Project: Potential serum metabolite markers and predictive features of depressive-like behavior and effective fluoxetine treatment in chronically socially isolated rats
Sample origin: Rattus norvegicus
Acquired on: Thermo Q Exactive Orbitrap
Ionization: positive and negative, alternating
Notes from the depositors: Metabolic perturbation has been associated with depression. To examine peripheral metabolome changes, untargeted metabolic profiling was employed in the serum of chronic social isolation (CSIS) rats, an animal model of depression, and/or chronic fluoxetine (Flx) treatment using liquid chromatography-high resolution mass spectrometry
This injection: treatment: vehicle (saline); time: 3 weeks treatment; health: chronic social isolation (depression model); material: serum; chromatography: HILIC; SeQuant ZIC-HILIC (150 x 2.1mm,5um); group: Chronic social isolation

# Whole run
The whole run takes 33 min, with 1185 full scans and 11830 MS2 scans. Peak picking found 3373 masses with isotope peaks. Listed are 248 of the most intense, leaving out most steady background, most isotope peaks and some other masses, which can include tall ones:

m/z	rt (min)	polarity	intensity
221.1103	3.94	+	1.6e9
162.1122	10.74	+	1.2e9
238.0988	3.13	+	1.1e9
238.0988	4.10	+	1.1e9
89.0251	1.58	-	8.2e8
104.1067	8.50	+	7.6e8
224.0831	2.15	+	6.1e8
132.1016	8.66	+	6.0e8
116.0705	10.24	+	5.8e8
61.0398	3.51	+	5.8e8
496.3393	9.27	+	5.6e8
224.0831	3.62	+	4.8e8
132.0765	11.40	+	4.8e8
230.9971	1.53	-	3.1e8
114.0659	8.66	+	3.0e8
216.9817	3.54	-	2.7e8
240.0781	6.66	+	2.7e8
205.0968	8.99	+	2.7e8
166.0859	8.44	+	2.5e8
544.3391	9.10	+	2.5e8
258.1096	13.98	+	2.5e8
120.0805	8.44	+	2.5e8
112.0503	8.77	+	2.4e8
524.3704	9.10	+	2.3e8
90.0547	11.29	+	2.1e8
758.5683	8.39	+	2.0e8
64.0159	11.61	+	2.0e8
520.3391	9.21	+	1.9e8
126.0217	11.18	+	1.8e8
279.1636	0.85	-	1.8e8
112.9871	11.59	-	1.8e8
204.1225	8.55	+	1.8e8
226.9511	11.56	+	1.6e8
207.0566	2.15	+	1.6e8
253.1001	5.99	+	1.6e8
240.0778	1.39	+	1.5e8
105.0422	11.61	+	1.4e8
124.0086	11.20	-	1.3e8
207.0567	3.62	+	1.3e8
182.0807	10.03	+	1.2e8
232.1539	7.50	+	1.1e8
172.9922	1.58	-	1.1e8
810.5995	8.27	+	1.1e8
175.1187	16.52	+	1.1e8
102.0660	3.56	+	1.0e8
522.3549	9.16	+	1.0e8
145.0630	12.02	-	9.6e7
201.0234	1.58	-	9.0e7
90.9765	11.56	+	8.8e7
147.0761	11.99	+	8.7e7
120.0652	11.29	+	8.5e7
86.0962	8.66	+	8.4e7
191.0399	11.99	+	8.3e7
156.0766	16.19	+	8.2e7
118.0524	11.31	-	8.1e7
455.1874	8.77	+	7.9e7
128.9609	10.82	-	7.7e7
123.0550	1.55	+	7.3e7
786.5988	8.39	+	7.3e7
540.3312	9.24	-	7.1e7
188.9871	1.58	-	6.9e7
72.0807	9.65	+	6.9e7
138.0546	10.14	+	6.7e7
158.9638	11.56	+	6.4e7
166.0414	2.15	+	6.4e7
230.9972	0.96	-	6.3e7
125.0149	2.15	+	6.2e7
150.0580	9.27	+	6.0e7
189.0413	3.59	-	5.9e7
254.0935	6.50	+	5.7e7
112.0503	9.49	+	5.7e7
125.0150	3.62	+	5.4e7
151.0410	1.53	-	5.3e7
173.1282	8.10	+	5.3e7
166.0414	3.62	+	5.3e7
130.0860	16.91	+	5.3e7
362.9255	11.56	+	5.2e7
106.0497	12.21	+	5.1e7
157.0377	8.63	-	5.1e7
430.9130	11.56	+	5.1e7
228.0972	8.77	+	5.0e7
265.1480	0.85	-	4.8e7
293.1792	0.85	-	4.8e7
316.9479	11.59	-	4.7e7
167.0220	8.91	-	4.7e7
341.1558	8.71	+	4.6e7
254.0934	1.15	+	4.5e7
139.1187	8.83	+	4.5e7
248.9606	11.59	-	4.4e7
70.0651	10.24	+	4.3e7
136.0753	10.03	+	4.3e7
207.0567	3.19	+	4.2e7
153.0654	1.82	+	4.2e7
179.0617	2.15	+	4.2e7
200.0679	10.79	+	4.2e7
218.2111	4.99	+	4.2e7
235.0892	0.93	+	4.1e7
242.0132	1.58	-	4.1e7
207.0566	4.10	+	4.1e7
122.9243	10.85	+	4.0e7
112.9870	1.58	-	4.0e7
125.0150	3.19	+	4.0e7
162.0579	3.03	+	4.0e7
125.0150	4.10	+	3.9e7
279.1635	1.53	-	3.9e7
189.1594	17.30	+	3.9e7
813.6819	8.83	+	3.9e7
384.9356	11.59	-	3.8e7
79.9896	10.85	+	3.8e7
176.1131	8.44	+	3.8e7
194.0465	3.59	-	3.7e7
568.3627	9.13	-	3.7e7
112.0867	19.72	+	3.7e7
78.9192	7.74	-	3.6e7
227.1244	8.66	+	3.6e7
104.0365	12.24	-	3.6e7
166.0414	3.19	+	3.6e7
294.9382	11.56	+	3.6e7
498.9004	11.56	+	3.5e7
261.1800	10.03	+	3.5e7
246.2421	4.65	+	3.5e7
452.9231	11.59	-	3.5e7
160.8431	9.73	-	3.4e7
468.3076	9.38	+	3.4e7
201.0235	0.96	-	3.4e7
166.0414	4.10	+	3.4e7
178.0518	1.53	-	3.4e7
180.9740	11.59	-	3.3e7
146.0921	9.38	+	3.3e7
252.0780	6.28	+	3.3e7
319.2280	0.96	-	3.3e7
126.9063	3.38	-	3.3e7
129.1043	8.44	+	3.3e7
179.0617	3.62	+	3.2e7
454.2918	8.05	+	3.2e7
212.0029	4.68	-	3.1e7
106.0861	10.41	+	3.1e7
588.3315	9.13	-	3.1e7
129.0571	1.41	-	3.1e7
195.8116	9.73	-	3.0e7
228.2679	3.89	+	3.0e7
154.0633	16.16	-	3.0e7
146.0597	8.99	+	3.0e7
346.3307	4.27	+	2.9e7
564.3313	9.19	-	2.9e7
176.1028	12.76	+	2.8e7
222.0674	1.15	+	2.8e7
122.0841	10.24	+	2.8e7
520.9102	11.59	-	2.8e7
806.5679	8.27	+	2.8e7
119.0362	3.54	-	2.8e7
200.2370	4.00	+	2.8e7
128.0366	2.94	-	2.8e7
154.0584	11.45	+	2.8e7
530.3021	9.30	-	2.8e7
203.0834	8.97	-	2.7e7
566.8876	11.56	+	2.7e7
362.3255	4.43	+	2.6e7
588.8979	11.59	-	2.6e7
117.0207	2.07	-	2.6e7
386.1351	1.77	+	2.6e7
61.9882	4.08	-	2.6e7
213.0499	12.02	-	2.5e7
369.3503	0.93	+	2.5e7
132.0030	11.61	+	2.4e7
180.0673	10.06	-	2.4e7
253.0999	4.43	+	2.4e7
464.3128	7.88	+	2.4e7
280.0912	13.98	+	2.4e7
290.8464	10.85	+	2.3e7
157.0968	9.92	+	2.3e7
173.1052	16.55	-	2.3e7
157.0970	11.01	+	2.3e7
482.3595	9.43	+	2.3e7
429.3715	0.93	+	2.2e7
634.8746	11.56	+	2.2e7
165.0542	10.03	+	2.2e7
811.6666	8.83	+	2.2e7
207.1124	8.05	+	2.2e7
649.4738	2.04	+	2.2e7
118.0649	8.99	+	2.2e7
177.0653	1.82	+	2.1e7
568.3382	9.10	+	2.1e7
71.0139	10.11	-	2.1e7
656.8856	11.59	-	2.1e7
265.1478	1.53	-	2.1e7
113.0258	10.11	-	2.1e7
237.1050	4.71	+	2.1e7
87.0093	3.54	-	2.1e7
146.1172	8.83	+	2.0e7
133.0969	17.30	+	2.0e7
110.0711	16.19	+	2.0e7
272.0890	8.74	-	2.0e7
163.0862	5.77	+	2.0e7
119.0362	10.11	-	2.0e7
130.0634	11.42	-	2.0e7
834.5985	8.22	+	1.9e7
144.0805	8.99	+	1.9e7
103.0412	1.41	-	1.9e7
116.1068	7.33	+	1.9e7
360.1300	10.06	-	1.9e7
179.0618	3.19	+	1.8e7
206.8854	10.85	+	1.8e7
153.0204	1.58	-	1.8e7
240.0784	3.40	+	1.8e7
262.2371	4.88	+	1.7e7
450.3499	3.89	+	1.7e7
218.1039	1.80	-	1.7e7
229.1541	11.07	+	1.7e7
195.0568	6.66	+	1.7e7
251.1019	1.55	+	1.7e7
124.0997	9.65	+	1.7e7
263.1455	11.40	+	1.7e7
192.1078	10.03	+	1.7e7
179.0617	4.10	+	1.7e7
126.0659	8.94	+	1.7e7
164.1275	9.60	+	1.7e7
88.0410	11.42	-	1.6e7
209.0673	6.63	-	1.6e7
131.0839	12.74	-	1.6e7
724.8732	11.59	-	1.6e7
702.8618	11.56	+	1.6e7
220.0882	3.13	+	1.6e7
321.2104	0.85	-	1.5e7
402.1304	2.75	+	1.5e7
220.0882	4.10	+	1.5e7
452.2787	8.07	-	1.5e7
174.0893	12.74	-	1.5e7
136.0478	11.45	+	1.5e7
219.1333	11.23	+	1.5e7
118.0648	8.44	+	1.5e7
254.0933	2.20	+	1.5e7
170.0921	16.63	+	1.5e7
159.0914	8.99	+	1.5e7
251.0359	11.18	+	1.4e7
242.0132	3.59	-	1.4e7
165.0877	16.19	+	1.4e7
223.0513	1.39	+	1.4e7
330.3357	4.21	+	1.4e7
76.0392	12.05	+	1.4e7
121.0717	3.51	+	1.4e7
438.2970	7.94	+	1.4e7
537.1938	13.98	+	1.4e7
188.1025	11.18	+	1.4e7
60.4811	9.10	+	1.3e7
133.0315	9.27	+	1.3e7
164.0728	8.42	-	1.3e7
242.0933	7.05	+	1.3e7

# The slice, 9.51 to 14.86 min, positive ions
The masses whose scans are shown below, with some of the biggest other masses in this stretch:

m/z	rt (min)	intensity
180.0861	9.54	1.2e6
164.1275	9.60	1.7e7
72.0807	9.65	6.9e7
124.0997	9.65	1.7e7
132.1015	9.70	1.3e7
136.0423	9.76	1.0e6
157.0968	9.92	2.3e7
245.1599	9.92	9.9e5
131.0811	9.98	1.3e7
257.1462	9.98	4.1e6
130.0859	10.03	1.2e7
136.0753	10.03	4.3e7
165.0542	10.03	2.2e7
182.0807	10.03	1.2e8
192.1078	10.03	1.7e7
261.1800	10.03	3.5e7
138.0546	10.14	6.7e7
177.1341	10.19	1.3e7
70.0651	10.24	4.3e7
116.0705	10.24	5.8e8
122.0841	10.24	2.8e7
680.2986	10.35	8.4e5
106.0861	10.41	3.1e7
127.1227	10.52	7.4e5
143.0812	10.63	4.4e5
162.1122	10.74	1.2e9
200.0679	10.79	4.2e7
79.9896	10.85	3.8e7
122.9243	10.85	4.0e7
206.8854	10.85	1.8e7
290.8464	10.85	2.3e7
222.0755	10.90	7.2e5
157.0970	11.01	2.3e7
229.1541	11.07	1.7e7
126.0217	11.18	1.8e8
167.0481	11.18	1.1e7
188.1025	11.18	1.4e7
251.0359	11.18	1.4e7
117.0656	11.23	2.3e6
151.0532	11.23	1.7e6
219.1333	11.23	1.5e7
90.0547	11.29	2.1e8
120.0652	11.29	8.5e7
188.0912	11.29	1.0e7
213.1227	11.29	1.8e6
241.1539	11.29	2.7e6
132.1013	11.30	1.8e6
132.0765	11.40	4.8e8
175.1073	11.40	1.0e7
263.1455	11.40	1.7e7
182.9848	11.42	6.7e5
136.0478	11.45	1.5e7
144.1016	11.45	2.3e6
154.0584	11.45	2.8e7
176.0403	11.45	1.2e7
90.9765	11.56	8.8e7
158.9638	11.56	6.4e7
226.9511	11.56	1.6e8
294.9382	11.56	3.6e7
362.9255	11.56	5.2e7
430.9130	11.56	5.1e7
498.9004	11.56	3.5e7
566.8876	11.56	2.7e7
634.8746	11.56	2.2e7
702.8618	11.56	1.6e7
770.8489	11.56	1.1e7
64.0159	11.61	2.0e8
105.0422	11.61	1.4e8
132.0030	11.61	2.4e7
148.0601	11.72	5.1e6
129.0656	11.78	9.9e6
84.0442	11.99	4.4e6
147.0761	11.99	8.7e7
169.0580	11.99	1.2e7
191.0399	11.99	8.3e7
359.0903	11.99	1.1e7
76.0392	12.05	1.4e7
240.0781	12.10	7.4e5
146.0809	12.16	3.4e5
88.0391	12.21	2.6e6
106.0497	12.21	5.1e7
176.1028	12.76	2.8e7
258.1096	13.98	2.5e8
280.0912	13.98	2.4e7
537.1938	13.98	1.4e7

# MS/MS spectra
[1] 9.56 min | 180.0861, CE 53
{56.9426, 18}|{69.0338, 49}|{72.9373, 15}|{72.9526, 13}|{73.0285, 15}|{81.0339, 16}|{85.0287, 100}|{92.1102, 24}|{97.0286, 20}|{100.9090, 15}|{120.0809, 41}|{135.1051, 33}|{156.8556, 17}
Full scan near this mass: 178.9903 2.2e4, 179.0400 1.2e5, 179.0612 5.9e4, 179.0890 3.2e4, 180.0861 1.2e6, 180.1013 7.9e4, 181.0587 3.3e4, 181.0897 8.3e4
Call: Composition C6H14NO5+; not identified further. Estimated probability 0.98.
Peaks:
  m/z 69.0338 C4H5O+
  m/z 73.0285 C3H5O2+
  m/z 81.0339 C5H5O+
  m/z 85.0287 C4H5O2+
  m/z 97.0286 C5H5O2+

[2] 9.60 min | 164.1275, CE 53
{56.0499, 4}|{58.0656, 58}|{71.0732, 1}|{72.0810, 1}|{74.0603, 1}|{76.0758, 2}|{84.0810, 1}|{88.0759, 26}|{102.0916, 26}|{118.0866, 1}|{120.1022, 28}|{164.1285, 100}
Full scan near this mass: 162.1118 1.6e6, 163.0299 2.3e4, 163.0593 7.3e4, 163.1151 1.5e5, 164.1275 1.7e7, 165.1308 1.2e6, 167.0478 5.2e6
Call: Composition C7H18NO3+; not identified further. Estimated probability 0.96.
Peaks:
  m/z 56.0499 C3H6N+
  m/z 58.0656 C3H8N+
  m/z 88.0759 C4H10NO+ loss of C3H8O2
  m/z 102.0916 C5H12NO+ loss of C2H6O2
  m/z 120.1022 C5H14NO2+ loss of C2H4O
  m/z 164.1285 precursor

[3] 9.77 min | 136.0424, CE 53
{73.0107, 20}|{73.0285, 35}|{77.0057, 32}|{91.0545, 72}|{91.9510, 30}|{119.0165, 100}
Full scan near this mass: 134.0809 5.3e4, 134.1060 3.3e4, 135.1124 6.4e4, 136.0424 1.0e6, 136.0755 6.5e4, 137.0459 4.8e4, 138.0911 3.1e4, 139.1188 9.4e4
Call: Composition C4H10NO2S+; not identified further. Estimated probability 1.00. Class: Carboxylic acids and derivatives.
Peaks:
  m/z 73.0107 C3H5S+ loss of CH5NO2
  m/z 73.0285 C3H5O2+ loss of CH5NS
  m/z 77.0057 C2H5OS+ loss of C2H5NO
  m/z 119.0165 C4H7O2S+ loss of NH3

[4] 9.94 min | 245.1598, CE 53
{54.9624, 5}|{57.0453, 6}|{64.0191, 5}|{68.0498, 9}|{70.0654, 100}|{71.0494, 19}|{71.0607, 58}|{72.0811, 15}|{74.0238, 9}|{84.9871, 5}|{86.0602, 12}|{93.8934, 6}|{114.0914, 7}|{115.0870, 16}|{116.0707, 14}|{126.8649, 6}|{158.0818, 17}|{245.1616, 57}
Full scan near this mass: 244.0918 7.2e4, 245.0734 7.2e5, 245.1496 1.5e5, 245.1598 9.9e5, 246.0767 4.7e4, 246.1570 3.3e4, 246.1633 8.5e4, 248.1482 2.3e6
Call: Ion C10H21N4O3+, likely [M+H]+ of C10H20N4O3; structure open. Estimated probability 0.95. Class: Carboxylic acids and derivatives.
Peaks:
  m/z 57.0453 C2H5N2+
  m/z 64.0191 C4H2N+
  m/z 68.0498 C4H6N+
  m/z 70.0654 C4H8N+
  m/z 71.0494 C4H7O+
  m/z 71.0607 C3H7N2+
  m/z 72.0811 C4H10N+
  m/z 74.0238 C2H4NO2+
  m/z 86.0602 C4H8NO+
  m/z 114.0914 C6H12NO+
  m/z 115.0870 C5H11N2O+
  m/z 116.0707 C5H10NO2+
  m/z 158.0818 C7H12NO3+ loss of C3H9N3
  m/z 245.1616 precursor
Structure candidates for C10H20N4O3 [M+H]+, most likely first:
  CN=C(NC)NCCCC(NC(C)=O)C(=O)O (in silico), p=22%
  none of these, p=78%

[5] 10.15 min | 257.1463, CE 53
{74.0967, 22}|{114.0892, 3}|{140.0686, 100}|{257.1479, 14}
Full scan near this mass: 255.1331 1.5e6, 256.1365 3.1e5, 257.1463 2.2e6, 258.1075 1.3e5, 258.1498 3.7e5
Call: Composition C10H22N2NaO4+; not identified further. Estimated probability 0.96. Class: Carboxylic acids and derivatives.
Peaks:
  m/z 74.0967 C4H12N+
  m/z 140.0686 C5H11NNaO2+
  m/z 257.1479 precursor

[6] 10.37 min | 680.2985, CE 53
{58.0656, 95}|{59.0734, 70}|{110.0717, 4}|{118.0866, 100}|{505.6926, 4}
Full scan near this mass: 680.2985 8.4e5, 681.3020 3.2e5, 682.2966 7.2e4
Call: Formula candidates: C44H42NO6+, score 0.22; C36H46N3O8S+, score 0.14.

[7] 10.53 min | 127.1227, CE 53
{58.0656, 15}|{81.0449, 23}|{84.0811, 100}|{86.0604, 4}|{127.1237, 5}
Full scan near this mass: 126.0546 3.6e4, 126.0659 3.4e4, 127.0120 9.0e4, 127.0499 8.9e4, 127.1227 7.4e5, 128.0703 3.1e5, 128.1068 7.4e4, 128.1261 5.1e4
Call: Composition C7H15N2+; not identified further. Estimated probability 1.00.
Peaks:
  m/z 58.0656 C3H8N+ loss of C4H7N
  m/z 84.0811 C5H10N+ loss of C2H5N
  m/z 127.1237 precursor

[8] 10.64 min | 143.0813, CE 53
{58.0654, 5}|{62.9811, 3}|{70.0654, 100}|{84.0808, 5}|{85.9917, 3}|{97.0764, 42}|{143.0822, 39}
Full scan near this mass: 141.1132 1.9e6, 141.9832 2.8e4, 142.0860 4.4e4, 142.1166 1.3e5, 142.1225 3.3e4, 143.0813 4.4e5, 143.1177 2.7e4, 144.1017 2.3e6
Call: Ion C6H11N2O2+, likely [M+H]+ of C6H10N2O2; structure open. Estimated probability 0.84. Class: Carboxylic acids and derivatives.
Peaks:
  m/z 58.0654 C3H8N+ loss of C3H3NO2
  m/z 70.0654 C4H8N+ loss of C2H3NO2
  m/z 84.0808 C5H10N+ loss of CHNO2
  m/z 97.0764 C5H9N2+ loss of CH2O2
  m/z 143.0822 precursor
Structure candidates for C6H10N2O2 [M+H]+, most likely first:
  N=CN1CCCC1C(=O)O (in silico), p=14%
  4,5,6,7-tetrahydro-1H-1,3-diazepine-7-carboxylic acid, O=C(O)C1CCCN=CN1, p=4%
  1-methyl-5,6-dihydro-4H-pyrimidine-4-carboxylic acid, CN1C=NC(C(=O)O)CC1, p=3%
  none of these, p=79%

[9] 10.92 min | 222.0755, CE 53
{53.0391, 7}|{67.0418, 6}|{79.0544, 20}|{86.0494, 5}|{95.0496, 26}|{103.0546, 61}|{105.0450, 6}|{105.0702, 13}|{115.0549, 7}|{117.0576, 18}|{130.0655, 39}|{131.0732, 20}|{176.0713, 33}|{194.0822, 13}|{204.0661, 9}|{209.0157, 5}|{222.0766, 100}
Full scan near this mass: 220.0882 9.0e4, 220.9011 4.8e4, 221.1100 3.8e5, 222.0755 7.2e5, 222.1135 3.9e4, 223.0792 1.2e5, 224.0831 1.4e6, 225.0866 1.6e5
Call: Ion C11H12NO4+, likely [M+H]+ of C11H11NO4; structure open. Estimated probability 0.93.
Peaks:
  m/z 53.0391 C4H5+
  m/z 79.0544 C6H7+
  m/z 95.0496 C6H7O+
  m/z 103.0546 C8H7+
  m/z 105.0702 C8H9+
  m/z 115.0549 C9H7+
  m/z 117.0576 C8H7N+•
  m/z 130.0655 C9H8N+ loss of C2H4O4
  m/z 131.0732 C9H9N+•
  m/z 176.0713 C10H10NO2+ loss of CH2O2
  m/z 194.0822 C10H12NO3+ loss of CO
  m/z 204.0661 C11H10NO3+ loss of H2O
  m/z 222.0766 precursor

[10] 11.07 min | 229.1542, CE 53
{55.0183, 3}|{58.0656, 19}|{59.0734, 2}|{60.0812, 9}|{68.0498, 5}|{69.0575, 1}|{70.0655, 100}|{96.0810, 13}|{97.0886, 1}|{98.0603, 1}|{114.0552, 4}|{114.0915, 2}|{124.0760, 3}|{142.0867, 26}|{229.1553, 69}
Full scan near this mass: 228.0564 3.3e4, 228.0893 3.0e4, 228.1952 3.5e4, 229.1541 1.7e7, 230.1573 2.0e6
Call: Composition C11H21N2O3+; not identified further. Estimated probability 0.99. Class: Carboxylic acids and derivatives.
Peaks:
  m/z 58.0656 C3H8N+
  m/z 60.0812 C3H10N+
  m/z 68.0498 C4H6N+
  m/z 70.0655 C4H8N+
  m/z 96.0810 C6H10N+
  m/z 142.0867 C7H12NO2+ loss of C4H9NO
  m/z 229.1553 precursor

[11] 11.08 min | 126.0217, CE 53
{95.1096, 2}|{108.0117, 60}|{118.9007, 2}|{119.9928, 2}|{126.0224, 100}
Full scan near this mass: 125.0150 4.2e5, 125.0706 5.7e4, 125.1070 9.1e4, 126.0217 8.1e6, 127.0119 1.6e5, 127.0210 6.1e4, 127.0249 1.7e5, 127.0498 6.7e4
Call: Composition C2H8NO3S+; not identified further. May be an in-source fragment. Estimated probability 1.00.
Peaks:
  m/z 108.0117 C2H6NO2S+ loss of H2O
  m/z 126.0224 precursor

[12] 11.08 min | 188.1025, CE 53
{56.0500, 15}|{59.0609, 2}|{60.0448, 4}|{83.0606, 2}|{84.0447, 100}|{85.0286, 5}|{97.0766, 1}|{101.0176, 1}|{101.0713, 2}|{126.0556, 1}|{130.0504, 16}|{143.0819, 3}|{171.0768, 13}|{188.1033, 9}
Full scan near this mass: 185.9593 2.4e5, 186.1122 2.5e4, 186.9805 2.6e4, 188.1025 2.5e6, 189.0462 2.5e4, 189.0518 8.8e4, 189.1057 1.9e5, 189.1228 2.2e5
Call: Ion C7H14N3O3+, likely [M+H]+ of C7H13N3O3; structure open. Estimated probability 0.97.
Peaks:
  m/z 56.0500 C3H6N+
  m/z 84.0447 C4H6NO+
  m/z 85.0286 C4H5O2+
  m/z 130.0504 C5H8NO3+ loss of C2H6N2
  m/z 171.0768 C7H11N2O3+ loss of NH3
  m/z 188.1033 precursor
Structure candidates for C7H13N3O3 [M+H]+, most likely first:
  CC(=N)NC(=O)CCC(N)C(=O)O (in silico), p=16%
  5-amino-2-(1-aminoethylideneamino)-5-oxopentanoic acid, CC(N)=NC(CCC(N)=O)C(=O)O, p=6%
  N-acetyl-2-aminopentanediamide, CC(=O)NC(=O)C(N)CCC(N)=O, p=5%
  CC(=O)NC(CCC(=N)N)C(=O)O (in silico), p=4%
  none of these, p=69%

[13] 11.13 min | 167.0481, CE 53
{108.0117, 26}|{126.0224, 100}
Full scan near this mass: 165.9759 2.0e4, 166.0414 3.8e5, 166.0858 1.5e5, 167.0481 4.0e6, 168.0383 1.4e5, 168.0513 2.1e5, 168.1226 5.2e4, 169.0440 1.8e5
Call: Composition C4H11N2O3S+; not identified further. Estimated probability 0.99.
Peaks:
  m/z 108.0117 C2H6NO2S+ loss of C2H5NO
  m/z 126.0224 C2H8NO3S+ loss of C2H3N

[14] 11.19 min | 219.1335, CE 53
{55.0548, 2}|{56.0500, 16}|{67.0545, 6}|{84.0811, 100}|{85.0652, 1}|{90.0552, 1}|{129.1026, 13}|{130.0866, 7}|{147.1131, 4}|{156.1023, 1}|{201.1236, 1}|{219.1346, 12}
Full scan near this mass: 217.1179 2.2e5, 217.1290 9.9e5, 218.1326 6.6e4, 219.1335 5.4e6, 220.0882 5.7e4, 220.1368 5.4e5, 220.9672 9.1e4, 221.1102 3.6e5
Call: Composition C9H19N2O4+; not identified further. Estimated probability 1.00.
Peaks:
  m/z 56.0500 C3H6N+
  m/z 67.0545 C5H7+
  m/z 84.0811 C5H10N+
  m/z 129.1026 C6H13N2O+ loss of C3H6O3
  m/z 130.0866 C6H12NO2+ loss of C3H7NO2
  m/z 219.1346 precursor

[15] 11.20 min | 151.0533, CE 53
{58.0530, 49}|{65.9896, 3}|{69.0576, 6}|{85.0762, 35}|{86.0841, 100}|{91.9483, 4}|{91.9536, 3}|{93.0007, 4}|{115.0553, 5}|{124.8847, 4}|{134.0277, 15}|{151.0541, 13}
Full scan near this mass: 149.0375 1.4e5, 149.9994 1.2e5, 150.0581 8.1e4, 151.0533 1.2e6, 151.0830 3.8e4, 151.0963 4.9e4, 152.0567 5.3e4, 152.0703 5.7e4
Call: Ion C4H11N2O2S+, likely [M+H]+ of C4H10N2O2S; structure open. Estimated probability 0.97.
Peaks:
  m/z 85.0762 C4H9N2+ loss of H2O2S
  m/z 134.0277 C4H8NO2S+ loss of NH3
  m/z 151.0541 precursor

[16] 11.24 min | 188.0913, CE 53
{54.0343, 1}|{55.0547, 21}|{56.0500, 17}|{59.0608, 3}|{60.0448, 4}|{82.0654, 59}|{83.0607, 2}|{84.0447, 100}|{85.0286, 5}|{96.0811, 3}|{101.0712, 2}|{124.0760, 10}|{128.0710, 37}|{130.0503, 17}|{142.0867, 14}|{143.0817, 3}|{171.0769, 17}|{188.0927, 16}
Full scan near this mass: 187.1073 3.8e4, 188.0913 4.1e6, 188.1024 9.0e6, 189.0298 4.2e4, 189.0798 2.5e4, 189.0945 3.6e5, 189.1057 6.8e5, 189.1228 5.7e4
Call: Ion C8H14NO4+, likely [M+H]+ of C8H13NO4; structure open. Estimated probability 0.98. Class: Carboxylic acids and derivatives.
Peaks:
  m/z 55.0547 C4H7+
  m/z 56.0500 C3H6N+
  m/z 82.0654 C5H8N+
  m/z 84.0447 C4H6NO+
  m/z 85.0286 C4H5O2+
  m/z 124.0760 C7H10NO+ loss of CH2O2 + H2O
  m/z 128.0710 C6H10NO2+ loss of C2H4O2
  m/z 130.0503 C5H8NO3+ loss of C3H6O
  m/z 142.0867 C7H12NO2+ loss of CH2O2
  m/z 188.0927 precursor
Structure candidates for C8H13NO4 [M+H]+, most likely first:
  2-(prop-1-en-2-ylamino)pentanedioic acid, C=C(C)NC(CCC(=O)O)C(=O)O, p=17%
  2-(prop-1-enylamino)pentanedioic acid, CC=CNC(CCC(=O)O)C(=O)O, p=9%
  2-amino-5-oxo-5-prop-2-enoxypentanoic acid, C=CCOC(=O)CCC(N)C(=O)O, p=8%
  2-(cyclopropylamino)pentanedioic acid, O=C(O)CCC(NC1CC1)C(=O)O, p=8%
  none of these, p=58%

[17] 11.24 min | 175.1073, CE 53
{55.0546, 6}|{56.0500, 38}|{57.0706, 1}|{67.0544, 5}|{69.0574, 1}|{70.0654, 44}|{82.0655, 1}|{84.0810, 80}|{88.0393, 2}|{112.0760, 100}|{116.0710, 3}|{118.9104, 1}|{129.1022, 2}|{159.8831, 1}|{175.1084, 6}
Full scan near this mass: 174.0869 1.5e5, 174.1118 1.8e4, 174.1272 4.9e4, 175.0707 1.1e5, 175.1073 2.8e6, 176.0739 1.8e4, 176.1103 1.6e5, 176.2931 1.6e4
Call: Composition C7H15N2O3+; not identified further. Estimated probability 0.99. Class: Carboxylic acids and derivatives.
Peaks:
  m/z 55.0546 C4H7+
  m/z 56.0500 C3H6N+
  m/z 67.0544 C5H7+
  m/z 70.0654 C4H8N+
  m/z 84.0810 C5H10N+ loss of C2H5NO3
  m/z 112.0760 C6H10NO+ loss of CH5NO2
  m/z 175.1084 precursor
Structure candidates for C7H14N2O3 [M+H]+, most likely first:
  N-epsilon-Formyl-L-lysine, NC(CCCCNC=O)C(=O)O, p=27%
  none of these, p=73%

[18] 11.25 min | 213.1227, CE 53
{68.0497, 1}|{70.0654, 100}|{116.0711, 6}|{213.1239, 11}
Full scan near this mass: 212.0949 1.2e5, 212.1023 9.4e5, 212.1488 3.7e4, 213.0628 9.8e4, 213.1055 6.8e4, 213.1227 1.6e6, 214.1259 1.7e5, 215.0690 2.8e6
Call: Ion C10H17N2O3+, likely [M+H]+ of C10H16N2O3; structure open. Estimated probability 0.99. Class: Carboxylic acids and derivatives.
Peaks:
  m/z 70.0654 C4H8N+
  m/z 116.0711 C5H10NO2+ loss of C5H7NO
  m/z 213.1239 precursor
Structure candidates for C10H16N2O3 [M+H]+, most likely first:
  Pro-Pro, O=C(O)C1CCCN1C(=O)C1CCCN1, p=49%
  none of these, p=51%

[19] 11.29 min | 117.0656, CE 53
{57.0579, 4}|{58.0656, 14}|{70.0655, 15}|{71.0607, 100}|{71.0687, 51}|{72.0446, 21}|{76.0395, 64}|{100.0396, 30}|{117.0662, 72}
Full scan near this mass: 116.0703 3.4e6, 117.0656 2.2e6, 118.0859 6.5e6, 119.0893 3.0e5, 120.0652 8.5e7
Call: Composition C4H9N2O2+; not identified further. Estimated probability 1.00.
Peaks:
  m/z 58.0656 C3H8N+ loss of CHNO2
  m/z 71.0607 C3H7N2+ loss of CH2O2
  m/z 72.0446 C3H6NO+ loss of CH3NO
  m/z 76.0395 C2H6NO2+ loss of C2H3N
  m/z 100.0396 C4H6NO2+ loss of NH3
  m/z 117.0662 precursor

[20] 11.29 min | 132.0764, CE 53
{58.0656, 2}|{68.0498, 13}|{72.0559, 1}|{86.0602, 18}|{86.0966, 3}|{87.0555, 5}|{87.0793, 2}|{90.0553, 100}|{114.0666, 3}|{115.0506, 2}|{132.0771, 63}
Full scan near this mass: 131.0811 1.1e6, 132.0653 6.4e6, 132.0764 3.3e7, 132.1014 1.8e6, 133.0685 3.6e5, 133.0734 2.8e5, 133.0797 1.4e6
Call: [M+H]+ of Creatine (C4H9N3O2); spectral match. CN(CC(=O)O)C(=N)N. Compound class: Organic acids and derivatives > Carboxylic acids and derivatives.
Peaks:
  m/z 58.0656 C3H8N+ loss of CH2N2O2
  m/z 87.0555 C3H7N2O+ loss of CH3NO
  m/z 90.0553 C3H8NO2+ loss of CH2N2
  m/z 114.0666 C4H8N3O+ loss of H2O
  m/z 115.0506 C4H7N2O2+ loss of NH3
  m/z 132.0771 precursor

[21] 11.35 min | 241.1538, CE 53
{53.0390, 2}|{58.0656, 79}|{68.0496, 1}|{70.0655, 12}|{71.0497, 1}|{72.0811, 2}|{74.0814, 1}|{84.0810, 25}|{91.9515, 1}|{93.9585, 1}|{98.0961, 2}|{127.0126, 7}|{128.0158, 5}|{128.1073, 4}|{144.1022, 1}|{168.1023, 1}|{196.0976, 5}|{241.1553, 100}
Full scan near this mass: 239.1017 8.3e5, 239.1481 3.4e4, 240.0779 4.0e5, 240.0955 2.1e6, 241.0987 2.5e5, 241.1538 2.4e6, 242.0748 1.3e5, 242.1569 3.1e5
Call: Composition C12H21N2O3+; not identified further. Estimated probability 1.00. Class: Carboxylic acids and derivatives.
Peaks:
  m/z 58.0656 C3H8N+
  m/z 70.0655 C4H8N+
  m/z 84.0810 C5H10N+
  m/z 128.1073 C7H14NO+
  m/z 196.0976 C10H14NO3+ loss of C2H7N
  m/z 241.1553 precursor

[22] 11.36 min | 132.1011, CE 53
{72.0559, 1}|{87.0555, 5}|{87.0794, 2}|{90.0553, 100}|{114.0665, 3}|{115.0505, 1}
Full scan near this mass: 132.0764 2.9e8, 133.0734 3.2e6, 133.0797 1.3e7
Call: Composition C6H14NO2+; not identified further. Estimated probability 1.00. Class: Carboxylic acids and derivatives. May be an in-source fragment.
Peaks:
  m/z 90.0553 C3H8NO2+ loss of C3H6

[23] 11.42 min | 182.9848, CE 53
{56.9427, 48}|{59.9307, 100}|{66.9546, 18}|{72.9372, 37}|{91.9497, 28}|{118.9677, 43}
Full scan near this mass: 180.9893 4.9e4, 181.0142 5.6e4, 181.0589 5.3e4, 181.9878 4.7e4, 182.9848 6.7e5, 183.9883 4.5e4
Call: Likely inorganic or metal-containing ion. Estimated probability 0.80.

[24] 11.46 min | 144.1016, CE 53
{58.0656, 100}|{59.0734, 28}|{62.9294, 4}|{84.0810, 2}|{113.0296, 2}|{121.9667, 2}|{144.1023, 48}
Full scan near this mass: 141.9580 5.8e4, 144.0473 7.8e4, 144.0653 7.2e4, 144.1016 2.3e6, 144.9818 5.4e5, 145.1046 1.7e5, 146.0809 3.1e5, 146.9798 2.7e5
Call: Composition C7H14NO2+; not identified further. Estimated probability 1.00.
Peaks:
  m/z 58.0656 C3H8N+ loss of C4H6O2
  m/z 144.1023 precursor

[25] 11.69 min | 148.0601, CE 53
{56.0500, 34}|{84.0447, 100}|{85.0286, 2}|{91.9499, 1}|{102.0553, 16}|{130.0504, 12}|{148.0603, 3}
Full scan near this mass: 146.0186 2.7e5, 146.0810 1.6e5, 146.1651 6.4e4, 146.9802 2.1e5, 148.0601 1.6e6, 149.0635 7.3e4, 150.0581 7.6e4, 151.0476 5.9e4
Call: Best structure, with high confidence: glutamic acid, NC(CCC(=O)O)C(=O)O (C5H9NO4, [M+H]+). Estimated probability 0.92. Class: Carboxylic acids and derivatives.
Peaks:
  m/z 56.0500 C3H6N+ loss of C2H4O4
  m/z 84.0447 C4H6NO+ loss of CH2O2 + H2O
  m/z 102.0553 C4H8NO2+ loss of CH2O2
  m/z 130.0504 C5H8NO3+ loss of H2O
  m/z 148.0603 precursor
Structure candidates for C5H9NO4 [M+H]+, most likely first:
  glutamic acid, NC(CCC(=O)O)C(=O)O, p=92%
  none of these, p=8%

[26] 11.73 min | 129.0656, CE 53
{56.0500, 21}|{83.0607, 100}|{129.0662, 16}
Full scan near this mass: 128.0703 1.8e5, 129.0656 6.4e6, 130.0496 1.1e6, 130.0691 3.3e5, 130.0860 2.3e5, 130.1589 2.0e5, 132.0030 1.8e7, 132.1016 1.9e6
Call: Composition C5H9N2O2+; not identified further. Estimated probability 1.00. Class: Carboxylic acids and derivatives.
Peaks:
  m/z 56.0500 C3H6N+ loss of C2H3NO2
  m/z 83.0607 C4H7N2+ loss of CH2O2
  m/z 129.0662 precursor

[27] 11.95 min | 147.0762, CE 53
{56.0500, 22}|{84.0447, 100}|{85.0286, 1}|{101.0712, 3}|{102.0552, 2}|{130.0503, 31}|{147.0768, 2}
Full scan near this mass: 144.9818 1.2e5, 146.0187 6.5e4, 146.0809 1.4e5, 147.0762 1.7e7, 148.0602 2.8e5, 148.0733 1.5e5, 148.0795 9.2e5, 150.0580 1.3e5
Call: C5H10N2O3, seen as [M+H]+. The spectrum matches Glutamine, NC(=O)CCC(N)C(=O)O (MSI level 2). Belongs to Organic acids and derivatives > Carboxylic acids and derivatives.
Peaks:
  m/z 56.0500 C3H6N+ loss of C2H5NO3
  m/z 84.0447 C4H6NO+ loss of CH5NO2
  m/z 85.0286 C4H5O2+ loss of CH6N2O
  m/z 101.0712 C4H9N2O+ loss of CH2O2
  m/z 102.0552 C4H8NO2+ loss of CH3NO
  m/z 130.0503 C5H8NO3+ loss of NH3
  m/z 147.0768 precursor

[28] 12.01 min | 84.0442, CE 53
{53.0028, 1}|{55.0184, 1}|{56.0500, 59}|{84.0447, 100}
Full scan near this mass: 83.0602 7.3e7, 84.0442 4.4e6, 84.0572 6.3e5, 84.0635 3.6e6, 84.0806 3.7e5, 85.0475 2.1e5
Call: Comes out with scan 27, which has this ion among its fragments, so it may be a piece formed before the scan. Going by this scan only: Composition C4H6NO+; not identified further. May be an in-source fragment. Estimated probability 0.99.
Peaks:
  m/z 56.0500 C3H6N+ loss of CO
  m/z 84.0447 precursor

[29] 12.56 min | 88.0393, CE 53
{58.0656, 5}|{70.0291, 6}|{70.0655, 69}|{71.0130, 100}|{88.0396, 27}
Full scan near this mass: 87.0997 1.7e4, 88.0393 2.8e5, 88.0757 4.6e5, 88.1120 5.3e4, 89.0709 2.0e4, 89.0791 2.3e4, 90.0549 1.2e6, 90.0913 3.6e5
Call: Composition C3H6NO2+; not identified further. Estimated probability 1.00.
Peaks:
  m/z 70.0291 C3H4NO+ loss of H2O
  m/z 71.0130 C3H3O2+ loss of NH3
  m/z 88.0396 precursor

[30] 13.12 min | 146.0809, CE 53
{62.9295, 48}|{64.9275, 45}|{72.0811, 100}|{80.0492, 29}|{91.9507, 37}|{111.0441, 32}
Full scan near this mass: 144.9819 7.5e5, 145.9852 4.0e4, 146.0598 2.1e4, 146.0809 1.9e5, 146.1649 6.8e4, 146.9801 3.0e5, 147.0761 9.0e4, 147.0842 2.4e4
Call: Ion C6H12NO3+, likely [M+H]+ of C6H11NO3; structure open. Estimated probability 0.90. Class: Carboxylic acids and derivatives.
Peaks:
  m/z 72.0811 C4H10N+ loss of C2H2O3
  m/z 80.0492 C5H6N+
  m/z 111.0441 C6H7O2+ loss of H2O + NH3

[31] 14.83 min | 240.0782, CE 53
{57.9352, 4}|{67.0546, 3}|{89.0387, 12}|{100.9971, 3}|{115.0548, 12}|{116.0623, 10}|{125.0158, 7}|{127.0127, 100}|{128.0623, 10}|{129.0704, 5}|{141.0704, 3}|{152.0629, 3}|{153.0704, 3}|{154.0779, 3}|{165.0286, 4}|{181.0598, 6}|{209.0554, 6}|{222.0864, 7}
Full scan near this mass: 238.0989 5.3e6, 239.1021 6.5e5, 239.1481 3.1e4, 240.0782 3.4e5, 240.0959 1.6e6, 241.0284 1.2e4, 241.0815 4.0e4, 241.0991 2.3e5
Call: Tentative composition C12H15ClNO2+. This spectrum alone may not be enough to confirm it. Much of the strong signal is not assigned to this ion. The spectrum may be mixed.

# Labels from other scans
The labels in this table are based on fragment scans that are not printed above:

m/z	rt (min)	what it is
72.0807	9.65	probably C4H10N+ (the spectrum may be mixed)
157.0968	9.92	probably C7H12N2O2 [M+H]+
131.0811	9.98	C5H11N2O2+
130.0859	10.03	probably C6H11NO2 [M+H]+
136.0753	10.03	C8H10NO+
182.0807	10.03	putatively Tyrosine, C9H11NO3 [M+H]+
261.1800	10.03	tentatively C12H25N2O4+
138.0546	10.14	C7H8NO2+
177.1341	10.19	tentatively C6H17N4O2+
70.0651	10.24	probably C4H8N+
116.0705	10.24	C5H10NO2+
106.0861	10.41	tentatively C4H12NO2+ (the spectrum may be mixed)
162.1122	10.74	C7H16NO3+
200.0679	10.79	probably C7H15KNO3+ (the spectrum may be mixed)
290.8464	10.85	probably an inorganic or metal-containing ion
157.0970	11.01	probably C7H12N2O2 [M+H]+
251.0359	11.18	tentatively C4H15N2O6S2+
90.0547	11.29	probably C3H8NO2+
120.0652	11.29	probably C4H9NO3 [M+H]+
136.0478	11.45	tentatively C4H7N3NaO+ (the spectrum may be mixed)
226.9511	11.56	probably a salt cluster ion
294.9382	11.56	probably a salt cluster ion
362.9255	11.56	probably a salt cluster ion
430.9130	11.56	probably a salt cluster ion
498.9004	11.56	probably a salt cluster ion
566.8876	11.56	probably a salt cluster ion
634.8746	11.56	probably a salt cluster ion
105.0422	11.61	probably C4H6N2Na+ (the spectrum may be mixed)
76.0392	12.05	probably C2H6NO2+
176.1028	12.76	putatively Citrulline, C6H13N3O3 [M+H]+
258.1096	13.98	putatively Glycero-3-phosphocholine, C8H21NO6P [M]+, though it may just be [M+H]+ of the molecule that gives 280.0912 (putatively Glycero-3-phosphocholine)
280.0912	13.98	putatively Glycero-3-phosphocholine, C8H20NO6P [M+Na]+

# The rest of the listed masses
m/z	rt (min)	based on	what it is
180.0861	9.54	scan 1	C6H14NO5+
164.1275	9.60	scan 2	C7H18NO3+
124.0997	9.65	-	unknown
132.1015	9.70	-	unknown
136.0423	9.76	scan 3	C4H10NO2S+
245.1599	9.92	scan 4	probably C10H20N4O3 [M+H]+
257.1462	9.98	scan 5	C10H22N2NaO4+
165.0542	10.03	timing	probably [M+H-NH3]+ of the molecule that gives 182.0807 (putatively Tyrosine)
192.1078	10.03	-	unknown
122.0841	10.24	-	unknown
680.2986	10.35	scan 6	unknown
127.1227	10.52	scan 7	C7H15N2+
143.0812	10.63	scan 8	probably C6H10N2O2 [M+H]+
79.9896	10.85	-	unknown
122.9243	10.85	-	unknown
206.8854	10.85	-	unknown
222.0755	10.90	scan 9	probably C11H11NO4 [M+H]+
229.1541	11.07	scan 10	C11H21N2O3+
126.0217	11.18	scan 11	C2H8NO3S+
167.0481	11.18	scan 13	C4H11N2O3S+
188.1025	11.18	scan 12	probably C7H13N3O3 [M+H]+
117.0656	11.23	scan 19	C4H9N2O2+
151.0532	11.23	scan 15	probably C4H10N2O2S [M+H]+
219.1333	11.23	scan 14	C9H19N2O4+
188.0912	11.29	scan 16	probably C8H13NO4 [M+H]+
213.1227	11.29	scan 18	probably C10H16N2O3 [M+H]+
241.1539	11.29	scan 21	C12H21N2O3+
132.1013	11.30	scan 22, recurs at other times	C6H14NO2+ (perhaps background, or a peak's tail)
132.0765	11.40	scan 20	putatively Creatine, C4H9N3O2 [M+H]+
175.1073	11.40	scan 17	C7H15N2O3+
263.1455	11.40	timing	probably [2M+H]+ of the molecule that gives 132.0765 (putatively Creatine)
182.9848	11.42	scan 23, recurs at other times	probably an inorganic or metal-containing ion (perhaps background, or a peak's tail)
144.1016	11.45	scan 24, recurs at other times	C7H14NO2+ (perhaps background, or a peak's tail)
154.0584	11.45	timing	probably [M+Na]+ of the molecule that gives 132.0765 (putatively Creatine)
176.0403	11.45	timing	probably [M+2Na-H]+ of the molecule that gives 132.0765 (putatively Creatine)
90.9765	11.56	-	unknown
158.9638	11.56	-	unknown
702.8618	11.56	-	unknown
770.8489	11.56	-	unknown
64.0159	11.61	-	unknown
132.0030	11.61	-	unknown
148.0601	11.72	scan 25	glutamic acid, C5H9NO4 [M+H]+
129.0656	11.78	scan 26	C5H9N2O2+
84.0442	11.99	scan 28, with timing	C4H6NO+, probably an in-source fragment of the molecule that gives 147.0761 (putatively Glutamine)
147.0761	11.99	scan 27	putatively Glutamine, C5H10N2O3 [M+H]+
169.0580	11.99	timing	probably [M+Na]+ of the molecule that gives 147.0761 (putatively Glutamine)
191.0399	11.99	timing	probably [M+2Na-H]+ of the molecule that gives 147.0761 (putatively Glutamine)
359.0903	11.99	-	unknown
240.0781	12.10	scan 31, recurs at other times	tentatively C12H15ClNO2+ (the spectrum may be mixed) (perhaps background, or a peak's tail)
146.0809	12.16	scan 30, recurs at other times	probably C6H11NO3 [M+H]+ (perhaps background, or a peak's tail)
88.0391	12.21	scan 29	C3H6NO2+
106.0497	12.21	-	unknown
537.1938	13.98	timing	probably [2M+Na]+ of the molecule that gives 280.0912 (putatively Glycero-3-phosphocholine)

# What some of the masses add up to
- At 10.03 min, 2 masses probably come from one molecule, putatively Tyrosine (C9H11NO3): 182.0807 [M+H]+ and 165.0542 [M+H-NH3]+.
- At 11.40 min, 4 masses probably come from one molecule, putatively Creatine (C4H9N3O2): 132.0765 [M+H]+, 154.0584 [M+Na]+, 176.0403 [M+2Na-H]+ and 263.1455 [2M+H]+.
- At 11.99 min, 4 masses probably come from one molecule, putatively Glutamine (C5H10N2O3): 147.0761 [M+H]+, 169.0580 [M+Na]+, 191.0399 [M+2Na-H]+ and 84.0442 fragment.
- At 13.98 min, 2 masses probably come from one molecule, putatively Glycero-3-phosphocholine (C8H20NO6P): 280.0912 [M+Na]+ and 537.1938 [2M+Na]+.